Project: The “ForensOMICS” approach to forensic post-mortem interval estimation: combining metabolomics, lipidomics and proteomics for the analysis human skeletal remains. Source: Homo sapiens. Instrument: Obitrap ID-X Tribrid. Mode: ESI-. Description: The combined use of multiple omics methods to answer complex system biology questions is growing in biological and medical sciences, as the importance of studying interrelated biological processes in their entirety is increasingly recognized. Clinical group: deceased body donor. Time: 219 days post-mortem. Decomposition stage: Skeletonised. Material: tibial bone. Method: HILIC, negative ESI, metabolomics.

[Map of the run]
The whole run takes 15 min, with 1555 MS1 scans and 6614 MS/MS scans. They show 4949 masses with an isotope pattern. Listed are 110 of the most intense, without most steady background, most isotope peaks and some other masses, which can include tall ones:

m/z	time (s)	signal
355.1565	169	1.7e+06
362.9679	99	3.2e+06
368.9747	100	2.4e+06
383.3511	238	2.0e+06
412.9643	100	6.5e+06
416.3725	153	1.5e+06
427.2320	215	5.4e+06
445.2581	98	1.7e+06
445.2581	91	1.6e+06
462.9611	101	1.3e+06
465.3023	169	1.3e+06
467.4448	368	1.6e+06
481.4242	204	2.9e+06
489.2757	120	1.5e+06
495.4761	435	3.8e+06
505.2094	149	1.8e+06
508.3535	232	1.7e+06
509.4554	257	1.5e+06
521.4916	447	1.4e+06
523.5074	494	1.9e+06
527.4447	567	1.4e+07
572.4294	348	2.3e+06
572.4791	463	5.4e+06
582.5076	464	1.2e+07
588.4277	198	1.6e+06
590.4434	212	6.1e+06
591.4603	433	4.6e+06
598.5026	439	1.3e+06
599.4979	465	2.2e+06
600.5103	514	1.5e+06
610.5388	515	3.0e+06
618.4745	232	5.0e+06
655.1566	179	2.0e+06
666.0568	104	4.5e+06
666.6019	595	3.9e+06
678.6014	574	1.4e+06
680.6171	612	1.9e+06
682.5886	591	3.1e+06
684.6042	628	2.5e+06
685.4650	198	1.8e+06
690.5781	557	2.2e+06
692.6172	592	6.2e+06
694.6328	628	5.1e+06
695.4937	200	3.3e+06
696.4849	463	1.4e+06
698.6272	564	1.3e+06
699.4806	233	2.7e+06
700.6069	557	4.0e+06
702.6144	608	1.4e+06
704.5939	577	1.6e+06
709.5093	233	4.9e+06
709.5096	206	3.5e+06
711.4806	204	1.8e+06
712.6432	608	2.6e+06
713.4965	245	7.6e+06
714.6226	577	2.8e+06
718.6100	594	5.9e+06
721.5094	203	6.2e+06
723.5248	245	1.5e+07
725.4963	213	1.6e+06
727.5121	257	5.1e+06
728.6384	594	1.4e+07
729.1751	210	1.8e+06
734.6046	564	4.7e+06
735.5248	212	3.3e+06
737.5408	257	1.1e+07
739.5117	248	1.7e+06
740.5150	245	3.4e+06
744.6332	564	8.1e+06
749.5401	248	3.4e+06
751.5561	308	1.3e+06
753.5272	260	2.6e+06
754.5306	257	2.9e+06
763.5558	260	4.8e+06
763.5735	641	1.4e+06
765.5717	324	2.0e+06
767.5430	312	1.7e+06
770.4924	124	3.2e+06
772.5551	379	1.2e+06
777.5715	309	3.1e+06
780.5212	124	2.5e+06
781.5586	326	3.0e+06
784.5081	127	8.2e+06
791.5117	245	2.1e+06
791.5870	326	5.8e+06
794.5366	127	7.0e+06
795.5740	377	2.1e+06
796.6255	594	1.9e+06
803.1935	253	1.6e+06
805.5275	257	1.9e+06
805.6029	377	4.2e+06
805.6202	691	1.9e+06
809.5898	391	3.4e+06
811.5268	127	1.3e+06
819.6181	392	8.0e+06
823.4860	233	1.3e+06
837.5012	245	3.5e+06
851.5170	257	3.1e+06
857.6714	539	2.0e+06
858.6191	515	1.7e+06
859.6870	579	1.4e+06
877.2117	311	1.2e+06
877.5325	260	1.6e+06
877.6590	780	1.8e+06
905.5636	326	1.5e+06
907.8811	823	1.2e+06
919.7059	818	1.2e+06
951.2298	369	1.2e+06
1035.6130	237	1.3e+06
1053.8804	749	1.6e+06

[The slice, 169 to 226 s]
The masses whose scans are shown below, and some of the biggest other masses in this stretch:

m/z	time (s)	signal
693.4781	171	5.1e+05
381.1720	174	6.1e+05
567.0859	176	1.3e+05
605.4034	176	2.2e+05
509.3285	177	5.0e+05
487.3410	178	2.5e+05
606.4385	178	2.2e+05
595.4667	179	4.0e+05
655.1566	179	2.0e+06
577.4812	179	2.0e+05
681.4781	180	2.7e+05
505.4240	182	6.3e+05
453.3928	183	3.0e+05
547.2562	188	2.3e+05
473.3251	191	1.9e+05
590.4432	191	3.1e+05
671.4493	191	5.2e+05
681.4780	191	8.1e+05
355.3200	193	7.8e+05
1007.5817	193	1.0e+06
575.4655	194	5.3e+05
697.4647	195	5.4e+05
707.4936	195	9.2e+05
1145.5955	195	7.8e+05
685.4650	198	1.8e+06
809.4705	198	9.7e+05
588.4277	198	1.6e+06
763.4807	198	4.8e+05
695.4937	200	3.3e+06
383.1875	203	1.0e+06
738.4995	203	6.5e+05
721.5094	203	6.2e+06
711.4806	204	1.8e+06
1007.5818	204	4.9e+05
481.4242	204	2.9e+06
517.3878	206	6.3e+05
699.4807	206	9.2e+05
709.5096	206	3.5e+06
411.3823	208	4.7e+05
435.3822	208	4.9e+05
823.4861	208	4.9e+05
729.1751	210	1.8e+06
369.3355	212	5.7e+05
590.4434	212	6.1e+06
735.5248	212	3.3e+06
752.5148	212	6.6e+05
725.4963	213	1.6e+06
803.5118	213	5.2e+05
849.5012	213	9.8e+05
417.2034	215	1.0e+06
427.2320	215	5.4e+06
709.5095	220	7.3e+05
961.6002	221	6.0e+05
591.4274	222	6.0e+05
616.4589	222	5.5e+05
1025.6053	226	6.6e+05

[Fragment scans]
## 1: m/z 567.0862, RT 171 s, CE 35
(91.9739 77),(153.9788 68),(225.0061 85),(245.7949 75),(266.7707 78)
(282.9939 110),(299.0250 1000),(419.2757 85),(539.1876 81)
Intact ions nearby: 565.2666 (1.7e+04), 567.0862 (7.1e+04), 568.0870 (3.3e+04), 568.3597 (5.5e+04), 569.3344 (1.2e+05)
Unassigned.

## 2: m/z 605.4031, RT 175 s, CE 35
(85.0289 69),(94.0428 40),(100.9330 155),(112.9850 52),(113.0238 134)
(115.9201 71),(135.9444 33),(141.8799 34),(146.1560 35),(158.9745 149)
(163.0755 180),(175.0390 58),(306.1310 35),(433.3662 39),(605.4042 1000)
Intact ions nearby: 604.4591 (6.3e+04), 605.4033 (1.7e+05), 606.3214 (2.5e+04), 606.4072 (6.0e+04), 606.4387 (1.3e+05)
Ion C35H57O8-, likely [M-H]- of C35H58O8; structure open. A better scan would help confirm this.
Fragment ions:
  85.0289 C4H5O2-
  113.0238 C5H5O3-
  163.0755 C10H11O2-
  175.0390 C10H7O3-
  433.3662 C28H49O3-
  605.4042 C35H57O8- precursor

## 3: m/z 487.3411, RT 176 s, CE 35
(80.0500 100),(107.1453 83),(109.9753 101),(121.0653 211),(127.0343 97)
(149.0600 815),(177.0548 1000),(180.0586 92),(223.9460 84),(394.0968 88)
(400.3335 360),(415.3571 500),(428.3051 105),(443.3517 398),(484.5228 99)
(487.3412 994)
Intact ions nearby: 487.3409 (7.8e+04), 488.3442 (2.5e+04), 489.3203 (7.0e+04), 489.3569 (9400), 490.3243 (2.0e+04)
Ion C30H47O5-, likely [M-H]- of C30H48O5; structure open. Class: Prenol lipids.
Fragment ions:
  121.0653 C8H9O-
  149.0600 C9H9O2-
  177.0548 C10H9O3-
  415.3571 C28H47O2- loss of C2O3
  443.3517 C29H47O3- loss of CO2
  487.3412 C30H47O5- precursor

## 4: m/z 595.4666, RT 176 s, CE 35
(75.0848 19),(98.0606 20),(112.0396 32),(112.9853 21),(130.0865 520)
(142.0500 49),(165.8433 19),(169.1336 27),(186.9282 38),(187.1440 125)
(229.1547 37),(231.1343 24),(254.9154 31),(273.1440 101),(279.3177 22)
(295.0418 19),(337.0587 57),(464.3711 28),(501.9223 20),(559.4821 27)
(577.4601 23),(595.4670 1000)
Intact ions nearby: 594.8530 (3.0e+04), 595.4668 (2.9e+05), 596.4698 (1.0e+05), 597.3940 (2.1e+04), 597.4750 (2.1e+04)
Ion C34H63N2O6-, likely [M-H]- of C34H64N2O6; structure open.
Fragment ions:
  112.0396 C5H6NO2-
  130.0865 C6H12NO2-
  142.0500 C6H8NO3-
  169.1336 C9H17N2O-
  187.1440 C9H19N2O2-
  229.1547 C11H21N2O3-
  231.1343 C10H19N2O4-
  273.1440 C12H21N2O5-
  464.3711 C28H50NO4-
  577.4601 C34H61N2O5- loss of H2O
  595.4670 C34H63N2O6- precursor

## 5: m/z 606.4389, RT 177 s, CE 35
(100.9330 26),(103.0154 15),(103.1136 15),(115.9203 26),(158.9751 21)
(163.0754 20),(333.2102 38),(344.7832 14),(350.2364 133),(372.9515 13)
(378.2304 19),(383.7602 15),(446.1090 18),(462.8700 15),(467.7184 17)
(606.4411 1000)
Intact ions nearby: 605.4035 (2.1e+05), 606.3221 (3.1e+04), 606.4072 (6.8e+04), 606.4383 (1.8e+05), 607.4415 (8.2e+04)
Tentative formulas, best first: C32H64NO7S- 0.23.

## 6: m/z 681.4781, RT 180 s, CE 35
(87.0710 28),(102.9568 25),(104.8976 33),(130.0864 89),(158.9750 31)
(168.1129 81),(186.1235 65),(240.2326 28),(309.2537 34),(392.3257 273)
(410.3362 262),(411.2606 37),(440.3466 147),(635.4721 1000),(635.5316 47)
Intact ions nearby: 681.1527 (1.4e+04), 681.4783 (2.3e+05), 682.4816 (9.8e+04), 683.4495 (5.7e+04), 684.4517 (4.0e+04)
Ion formula C36H65N4O8-; adduct and structure open.
Fragment ions:
  130.0864 C6H12NO2-
  168.1129 C8H14N3O-
  186.1235 C8H16N3O2-
  392.3257 C23H42N3O2-
  410.3362 C23H44N3O3-
  440.3466 C24H46N3O4-
  635.4721 C35H63N4O6- loss of CH2O2

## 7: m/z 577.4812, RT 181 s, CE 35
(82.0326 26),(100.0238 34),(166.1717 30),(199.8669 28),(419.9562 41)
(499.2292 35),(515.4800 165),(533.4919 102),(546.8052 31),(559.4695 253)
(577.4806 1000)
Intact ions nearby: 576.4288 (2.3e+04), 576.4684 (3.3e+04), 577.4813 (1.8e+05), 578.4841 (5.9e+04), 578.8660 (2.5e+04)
Ion C36H65O5-, likely [M-H]- of C36H66O5; structure open.
Fragment ions:
  515.4800 C35H63O2- loss of CH2O3
  533.4919 C35H65O3- loss of CO2
  559.4695 C36H63O4- loss of H2O
  577.4806 C36H65O5- precursor

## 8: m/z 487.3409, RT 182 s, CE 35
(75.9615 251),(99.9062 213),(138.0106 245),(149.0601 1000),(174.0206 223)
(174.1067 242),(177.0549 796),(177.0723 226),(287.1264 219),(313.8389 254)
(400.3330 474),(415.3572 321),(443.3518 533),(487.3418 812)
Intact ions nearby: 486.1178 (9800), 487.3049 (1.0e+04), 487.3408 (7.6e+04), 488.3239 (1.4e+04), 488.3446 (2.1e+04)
Ion C30H47O5-, likely [M-H]- of C30H48O5; structure open.
Fragment ions:
  149.0601 C9H9O2-
  177.0549 C10H9O3-
  287.1264 C17H19O4-
  415.3572 C28H47O2- loss of C2O3
  443.3518 C29H47O3- loss of CO2
  487.3418 C30H47O5- precursor

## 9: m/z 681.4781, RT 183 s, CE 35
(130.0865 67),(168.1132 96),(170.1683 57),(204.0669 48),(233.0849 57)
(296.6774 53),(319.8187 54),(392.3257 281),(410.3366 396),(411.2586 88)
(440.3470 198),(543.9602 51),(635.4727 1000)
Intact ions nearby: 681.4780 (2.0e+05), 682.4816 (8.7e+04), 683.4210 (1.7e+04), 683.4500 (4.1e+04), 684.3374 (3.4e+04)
Ion formula C36H65N4O8-; adduct and structure open.
Fragment ions:
  130.0865 C6H12NO2-
  168.1132 C8H14N3O-
  204.0669 C11H10NO3-
  392.3257 C23H42N3O2-
  410.3366 C23H44N3O3-
  411.2586 C20H35N4O5-
  440.3470 C24H46N3O4-
  635.4727 C35H63N4O6- loss of CH2O2

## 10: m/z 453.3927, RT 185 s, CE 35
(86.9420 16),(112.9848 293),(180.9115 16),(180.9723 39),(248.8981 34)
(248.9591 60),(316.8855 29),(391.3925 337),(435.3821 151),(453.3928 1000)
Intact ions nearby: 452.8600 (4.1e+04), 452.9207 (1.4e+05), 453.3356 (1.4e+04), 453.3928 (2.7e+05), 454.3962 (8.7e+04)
Ion C28H53O4-, likely [M-H]- of C28H54O4; structure open.
Fragment ions:
  391.3925 C27H51O- loss of CH2O3
  435.3821 C28H51O3- loss of H2O
  453.3928 C28H53O4- precursor

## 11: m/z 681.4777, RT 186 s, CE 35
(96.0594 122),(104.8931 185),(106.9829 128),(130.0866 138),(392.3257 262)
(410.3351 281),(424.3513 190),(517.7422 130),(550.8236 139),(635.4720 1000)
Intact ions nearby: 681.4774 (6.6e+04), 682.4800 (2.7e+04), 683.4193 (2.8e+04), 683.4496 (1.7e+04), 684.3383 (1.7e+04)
Ion formula C36H65N4O8-; adduct and structure open.
Fragment ions:
  130.0866 C6H12NO2-
  392.3257 C23H42N3O2-
  410.3351 C23H44N3O3-
  424.3513 C24H46N3O3-
  635.4720 C35H63N4O6- loss of CH2O2

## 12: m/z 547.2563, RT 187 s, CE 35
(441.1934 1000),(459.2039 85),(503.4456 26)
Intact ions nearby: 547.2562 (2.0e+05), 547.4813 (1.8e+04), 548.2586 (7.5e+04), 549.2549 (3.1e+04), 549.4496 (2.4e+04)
Best formula C33H35F3N2O2 as [M-H]-; not identified further.
Fragment ions:
  441.1934 C28H26FN2O2-
  459.2039 C29H26F3N2- loss of C4H8O2

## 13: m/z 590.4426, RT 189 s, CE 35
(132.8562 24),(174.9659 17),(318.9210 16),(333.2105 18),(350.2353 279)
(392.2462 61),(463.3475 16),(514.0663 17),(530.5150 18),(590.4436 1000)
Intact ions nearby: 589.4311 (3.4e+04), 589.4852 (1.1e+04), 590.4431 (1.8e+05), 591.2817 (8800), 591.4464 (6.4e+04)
Ion C32H64NO6S-, likely [M-H]- of C32H65NO6S; structure open. Class: Fatty Acyls.
Fragment ions:
  333.2105 C17H33O4S-
  350.2353 C17H36NO4S-
  392.2462 C19H38NO5S-
  463.3475 C25H51O5S-
  590.4436 C32H64NO6S- precursor

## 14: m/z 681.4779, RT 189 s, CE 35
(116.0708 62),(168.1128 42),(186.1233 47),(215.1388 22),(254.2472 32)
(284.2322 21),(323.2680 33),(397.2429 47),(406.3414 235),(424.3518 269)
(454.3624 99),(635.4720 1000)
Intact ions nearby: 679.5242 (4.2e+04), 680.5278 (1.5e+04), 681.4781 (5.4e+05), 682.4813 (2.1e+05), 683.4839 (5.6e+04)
Ion formula C36H65N4O8-; adduct and structure open.
Fragment ions:
  116.0708 C5H10NO2-
  168.1128 C8H14N3O-
  186.1233 C8H16N3O2-
  397.2429 C19H33N4O5-
  406.3414 C24H44N3O2-
  424.3518 C24H46N3O3-
  454.3624 C25H48N3O4-
  635.4720 C35H63N4O6- loss of CH2O2

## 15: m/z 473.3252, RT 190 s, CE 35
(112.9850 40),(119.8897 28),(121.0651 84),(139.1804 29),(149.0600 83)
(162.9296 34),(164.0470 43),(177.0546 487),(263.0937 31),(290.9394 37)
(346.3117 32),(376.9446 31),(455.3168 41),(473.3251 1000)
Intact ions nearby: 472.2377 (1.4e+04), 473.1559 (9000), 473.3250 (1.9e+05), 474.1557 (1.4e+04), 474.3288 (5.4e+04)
Ion C29H45O5-, likely [M-H]- of C29H46O5; structure open. Class: Prenol lipids.
Structure candidates for C29H46O5 [M-H]-, most likely first:
  16% Cc1c(C)c2c(c(C=O)c1O)CCC(C)(CCCC(C)CCCC(C)CCCC(C)C(=O)O)O2 (in silico)
  4% Cc1c(O)c(C=O)c(C)c2c1CCC(C)(CCCC(C)CCCC(C)CCCC(C)C(=O)O)O2 (in silico)
  80% something else
Fragment ions:
  121.0651 C8H9O-
  149.0600 C9H9O2-
  177.0546 C10H9O3-
  263.0937 C14H15O5-
  455.3168 C29H43O4- loss of H2O
  473.3251 C29H45O5- precursor

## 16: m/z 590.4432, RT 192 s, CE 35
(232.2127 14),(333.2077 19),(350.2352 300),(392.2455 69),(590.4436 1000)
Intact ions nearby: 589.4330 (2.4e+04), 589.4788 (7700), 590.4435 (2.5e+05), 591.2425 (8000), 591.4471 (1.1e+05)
Ion C32H64NO6S-, likely [M-H]- of C32H65NO6S; structure open. Class: Fatty Acyls.
Fragment ions:
  333.2077 C17H33O4S-
  350.2352 C17H36NO4S-
  392.2455 C19H38NO5S-
  590.4436 C32H64NO6S- precursor

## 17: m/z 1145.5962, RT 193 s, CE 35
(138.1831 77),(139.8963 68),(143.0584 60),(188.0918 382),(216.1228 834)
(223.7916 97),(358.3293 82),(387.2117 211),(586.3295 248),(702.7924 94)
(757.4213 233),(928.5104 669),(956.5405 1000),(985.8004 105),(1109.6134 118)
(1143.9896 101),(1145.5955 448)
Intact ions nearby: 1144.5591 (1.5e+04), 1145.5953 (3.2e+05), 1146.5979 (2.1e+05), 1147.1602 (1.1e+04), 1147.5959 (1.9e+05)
Ion C54H90ClN6O18-, likely [M+Cl]- of C54H90N6O18; structure open.
Structure candidates for C54H90N6O18 [M+Cl]-, most likely first:
  34% valinomycin, CC1OC(=O)C(C(C)C)N=C(O)C(C(C)C)OC(=O)C(C(C)C)N=C(O)C(C)OC(=O)C(C(C)C)N=C(O)C(C(C)C)OC(=O)C(C(C)C)N=C(O)C(C)OC(=O)C(C(C)C)N=C(O)C(C(C)C)OC(=O)C(C(C)C)N=C1O
  9% CC1NC(=O)C(C(C)C)OC(=O)C(C(C)C)NC(=O)C(C(C)C)OC(=O)C(C)NC(=O)C(C(C)C)OC(=O)C(C(C)C)NC(=O)C(C(C)C)OC(=O)C(C)NC(=O)C(C(C)C)OC(=O)C(C(C)C)NC(=O)C(C(C)C)OC1=O (in silico)
  8% CC1OC(=O)C(C(C)C)NC(=O)C(C(C)C)NC(=O)C(C(C)C)OC(=O)C(C)OC(=O)C(C(C)C)NC(=O)C(C(C)C)OC(=O)C(C(C)C)NC(=O)C(C)OC(=O)C(C(C)C)NC(=O)C(C(C)C)OC(=O)C(C(C)C)NC1=O
  49% something else
Fragment ions:
  358.3293 C21H44NO3-
  1109.6134 C54H89N6O18- loss of HCl
  1145.5955 C54H90ClN6O18- precursor

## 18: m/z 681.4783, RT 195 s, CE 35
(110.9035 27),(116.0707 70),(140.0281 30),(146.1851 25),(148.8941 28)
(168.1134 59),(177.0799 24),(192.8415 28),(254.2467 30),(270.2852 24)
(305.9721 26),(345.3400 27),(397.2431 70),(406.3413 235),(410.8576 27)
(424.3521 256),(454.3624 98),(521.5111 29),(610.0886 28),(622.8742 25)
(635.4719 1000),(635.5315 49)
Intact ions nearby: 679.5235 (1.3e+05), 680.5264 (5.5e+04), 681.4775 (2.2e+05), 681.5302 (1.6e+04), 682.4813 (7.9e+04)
Ion formula C36H65N4O8-; adduct and structure open.
Fragment ions:
  116.0707 C5H10NO2-
  168.1134 C8H14N3O-
  397.2431 C19H33N4O5-
  406.3413 C24H44N3O2-
  424.3521 C24H46N3O3-
  454.3624 C25H48N3O4-
  635.4719 C35H63N4O6- loss of CH2O2

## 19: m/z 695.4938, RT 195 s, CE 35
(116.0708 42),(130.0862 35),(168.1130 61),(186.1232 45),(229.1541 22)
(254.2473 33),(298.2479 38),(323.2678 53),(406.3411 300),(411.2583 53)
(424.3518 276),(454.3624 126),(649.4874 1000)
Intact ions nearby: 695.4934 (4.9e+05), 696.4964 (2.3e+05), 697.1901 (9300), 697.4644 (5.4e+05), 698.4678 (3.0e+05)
Ion formula C37H67N4O8-; adduct and structure open.
Fragment ions:
  116.0708 C5H10NO2-
  168.1130 C8H14N3O-
  186.1232 C8H16N3O2-
  406.3411 C24H44N3O2-
  411.2583 C20H35N4O5-
  424.3518 C24H46N3O3-
  454.3624 C25H48N3O4-
  649.4874 C36H65N4O6- loss of CH2O2

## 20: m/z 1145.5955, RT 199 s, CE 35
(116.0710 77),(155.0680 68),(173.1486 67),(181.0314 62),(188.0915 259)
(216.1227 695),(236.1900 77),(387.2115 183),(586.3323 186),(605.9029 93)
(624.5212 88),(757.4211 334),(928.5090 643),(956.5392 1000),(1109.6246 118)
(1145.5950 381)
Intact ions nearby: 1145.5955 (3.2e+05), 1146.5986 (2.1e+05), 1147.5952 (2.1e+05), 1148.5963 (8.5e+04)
Ion C54H90ClN6O18-, likely [M+Cl]- of C54H90N6O18; structure open.
Structure candidates for C54H90N6O18 [M+Cl]-, most likely first:
  34% valinomycin, CC1OC(=O)C(C(C)C)N=C(O)C(C(C)C)OC(=O)C(C(C)C)N=C(O)C(C)OC(=O)C(C(C)C)N=C(O)C(C(C)C)OC(=O)C(C(C)C)N=C(O)C(C)OC(=O)C(C(C)C)N=C(O)C(C(C)C)OC(=O)C(C(C)C)N=C1O
  9% CC1NC(=O)C(C(C)C)OC(=O)C(C(C)C)NC(=O)C(C(C)C)OC(=O)C(C)NC(=O)C(C(C)C)OC(=O)C(C(C)C)NC(=O)C(C(C)C)OC(=O)C(C)NC(=O)C(C(C)C)OC(=O)C(C(C)C)NC(=O)C(C(C)C)OC1=O (in silico)
  8% CC1OC(=O)C(C(C)C)NC(=O)C(C(C)C)NC(=O)C(C(C)C)OC(=O)C(C)OC(=O)C(C(C)C)NC(=O)C(C(C)C)OC(=O)C(C(C)C)NC(=O)C(C)OC(=O)C(C(C)C)NC(=O)C(C(C)C)OC(=O)C(C(C)C)NC1=O
  49% something else
Fragment ions:
  116.0710 C5H10NO2-
  188.0915 C8H14NO4-
  236.1900 C11H27ClN3-
  1109.6246 C54H89N6O18- loss of HCl
  1145.5950 C54H90ClN6O18- precursor

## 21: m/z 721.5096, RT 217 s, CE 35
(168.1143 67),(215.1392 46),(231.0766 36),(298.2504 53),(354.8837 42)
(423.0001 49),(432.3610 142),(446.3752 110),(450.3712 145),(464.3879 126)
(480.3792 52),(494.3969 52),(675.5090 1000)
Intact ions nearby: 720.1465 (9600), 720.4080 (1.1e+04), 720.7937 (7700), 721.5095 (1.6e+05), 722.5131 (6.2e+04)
Ion formula probably C39H69N4O8-. A better scan would help confirm this.
Fragment ions:
  168.1143 C8H14N3O-
  215.1392 C10H19N2O3-
  432.3610 C26H46N3O2-
  446.3752 C27H48N3O2-
  675.5090 C38H67N4O6- loss of CH2O2

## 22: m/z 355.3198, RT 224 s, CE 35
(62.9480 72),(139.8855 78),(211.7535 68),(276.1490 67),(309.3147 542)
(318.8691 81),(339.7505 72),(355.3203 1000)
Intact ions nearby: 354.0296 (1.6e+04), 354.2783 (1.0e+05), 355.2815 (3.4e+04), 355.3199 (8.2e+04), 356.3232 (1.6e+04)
Ion formula probably C22H43O3-.
Fragment ions:
  309.3147 C21H41O- loss of CH2O2
  355.3203 C22H43O3- precursor

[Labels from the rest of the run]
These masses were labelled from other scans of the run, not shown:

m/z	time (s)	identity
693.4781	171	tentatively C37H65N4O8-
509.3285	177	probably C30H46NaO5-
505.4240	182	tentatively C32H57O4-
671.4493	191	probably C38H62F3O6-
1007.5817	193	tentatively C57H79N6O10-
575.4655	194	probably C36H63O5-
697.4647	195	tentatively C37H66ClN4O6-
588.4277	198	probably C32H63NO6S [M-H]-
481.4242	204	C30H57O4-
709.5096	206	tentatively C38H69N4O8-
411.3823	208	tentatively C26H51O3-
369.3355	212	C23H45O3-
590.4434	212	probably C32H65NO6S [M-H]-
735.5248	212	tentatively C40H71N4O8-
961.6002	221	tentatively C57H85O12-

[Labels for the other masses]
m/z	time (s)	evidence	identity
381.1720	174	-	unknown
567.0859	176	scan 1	unknown
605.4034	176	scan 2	probably C35H58O8 [M-H]-
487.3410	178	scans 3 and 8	probably C30H48O5 [M-H]-
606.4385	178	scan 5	unknown
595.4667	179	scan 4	probably C34H64N2O6 [M-H]-
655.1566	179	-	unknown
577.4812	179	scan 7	probably C36H66O5 [M-H]-
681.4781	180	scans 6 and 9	C36H65N4O8-
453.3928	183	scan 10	probably C28H54O4 [M-H]-
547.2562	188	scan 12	probably C33H35F3N2O2 [M-H]-
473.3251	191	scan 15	probably C29H46O5 [M-H]-
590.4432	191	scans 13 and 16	probably C32H65NO6S [M-H]-
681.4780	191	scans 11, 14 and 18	C36H65N4O8-
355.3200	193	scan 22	tentatively C22H43O3-
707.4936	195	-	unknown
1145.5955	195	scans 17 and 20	probably C54H90N6O18 [M+Cl]-
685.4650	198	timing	probably [M+Cl]- of the molecule that gives 695.4937 (C36H66N4O6)
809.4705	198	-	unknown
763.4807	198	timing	probably [M+HCOO+HCOONa]- of the molecule that gives 695.4937 (C36H66N4O6)
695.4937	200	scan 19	C37H67N4O8-, which with 685.4650 and 763.4807 fits [M+HCOO]- of C36H66N4O6
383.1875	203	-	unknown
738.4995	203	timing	probably [M+NO3]- of the molecule that gives 721.5094 (tentatively C38H68N4O6)
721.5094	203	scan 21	tentatively C39H69N4O8-, which with 711.4806 and 738.4995 fits [M+HCOO]- of C38H68N4O6
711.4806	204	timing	probably [M+Cl]- of the molecule that gives 721.5094 (tentatively C38H68N4O6)
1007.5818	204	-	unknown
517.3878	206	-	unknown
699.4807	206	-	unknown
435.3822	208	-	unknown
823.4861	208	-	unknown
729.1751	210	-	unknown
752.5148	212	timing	probably [M+NO3]- of the molecule that gives 735.5248 (tentatively C39H70N4O6)
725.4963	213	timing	probably [M+Cl]- of the molecule that gives 735.5248 (tentatively C39H70N4O6)
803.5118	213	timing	probably [M+HCOO+HCOONa]- of the molecule that gives 735.5248 (tentatively C39H70N4O6)
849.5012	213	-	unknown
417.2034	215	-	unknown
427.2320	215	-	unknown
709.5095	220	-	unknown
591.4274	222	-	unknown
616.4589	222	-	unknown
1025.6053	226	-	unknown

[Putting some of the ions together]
- At 200 s, 3 masses probably come from one molecule, C36H66N4O6: 695.4937 [M+HCOO]-, 685.4650 [M+Cl]- and 763.4807 [M+HCOO+HCOONa]-.
- At 203 s, 3 masses probably come from one molecule, C38H68N4O6: 721.5094 [M+HCOO]-, 711.4806 [M+Cl]- and 738.4995 [M+NO3]-.
- At 212 s, 4 masses probably come from one molecule, C39H70N4O6: 735.5248 [M+HCOO]-, 725.4963 [M+Cl]-, 752.5148 [M+NO3]- and 803.5118 [M+HCOO+HCOONa]-.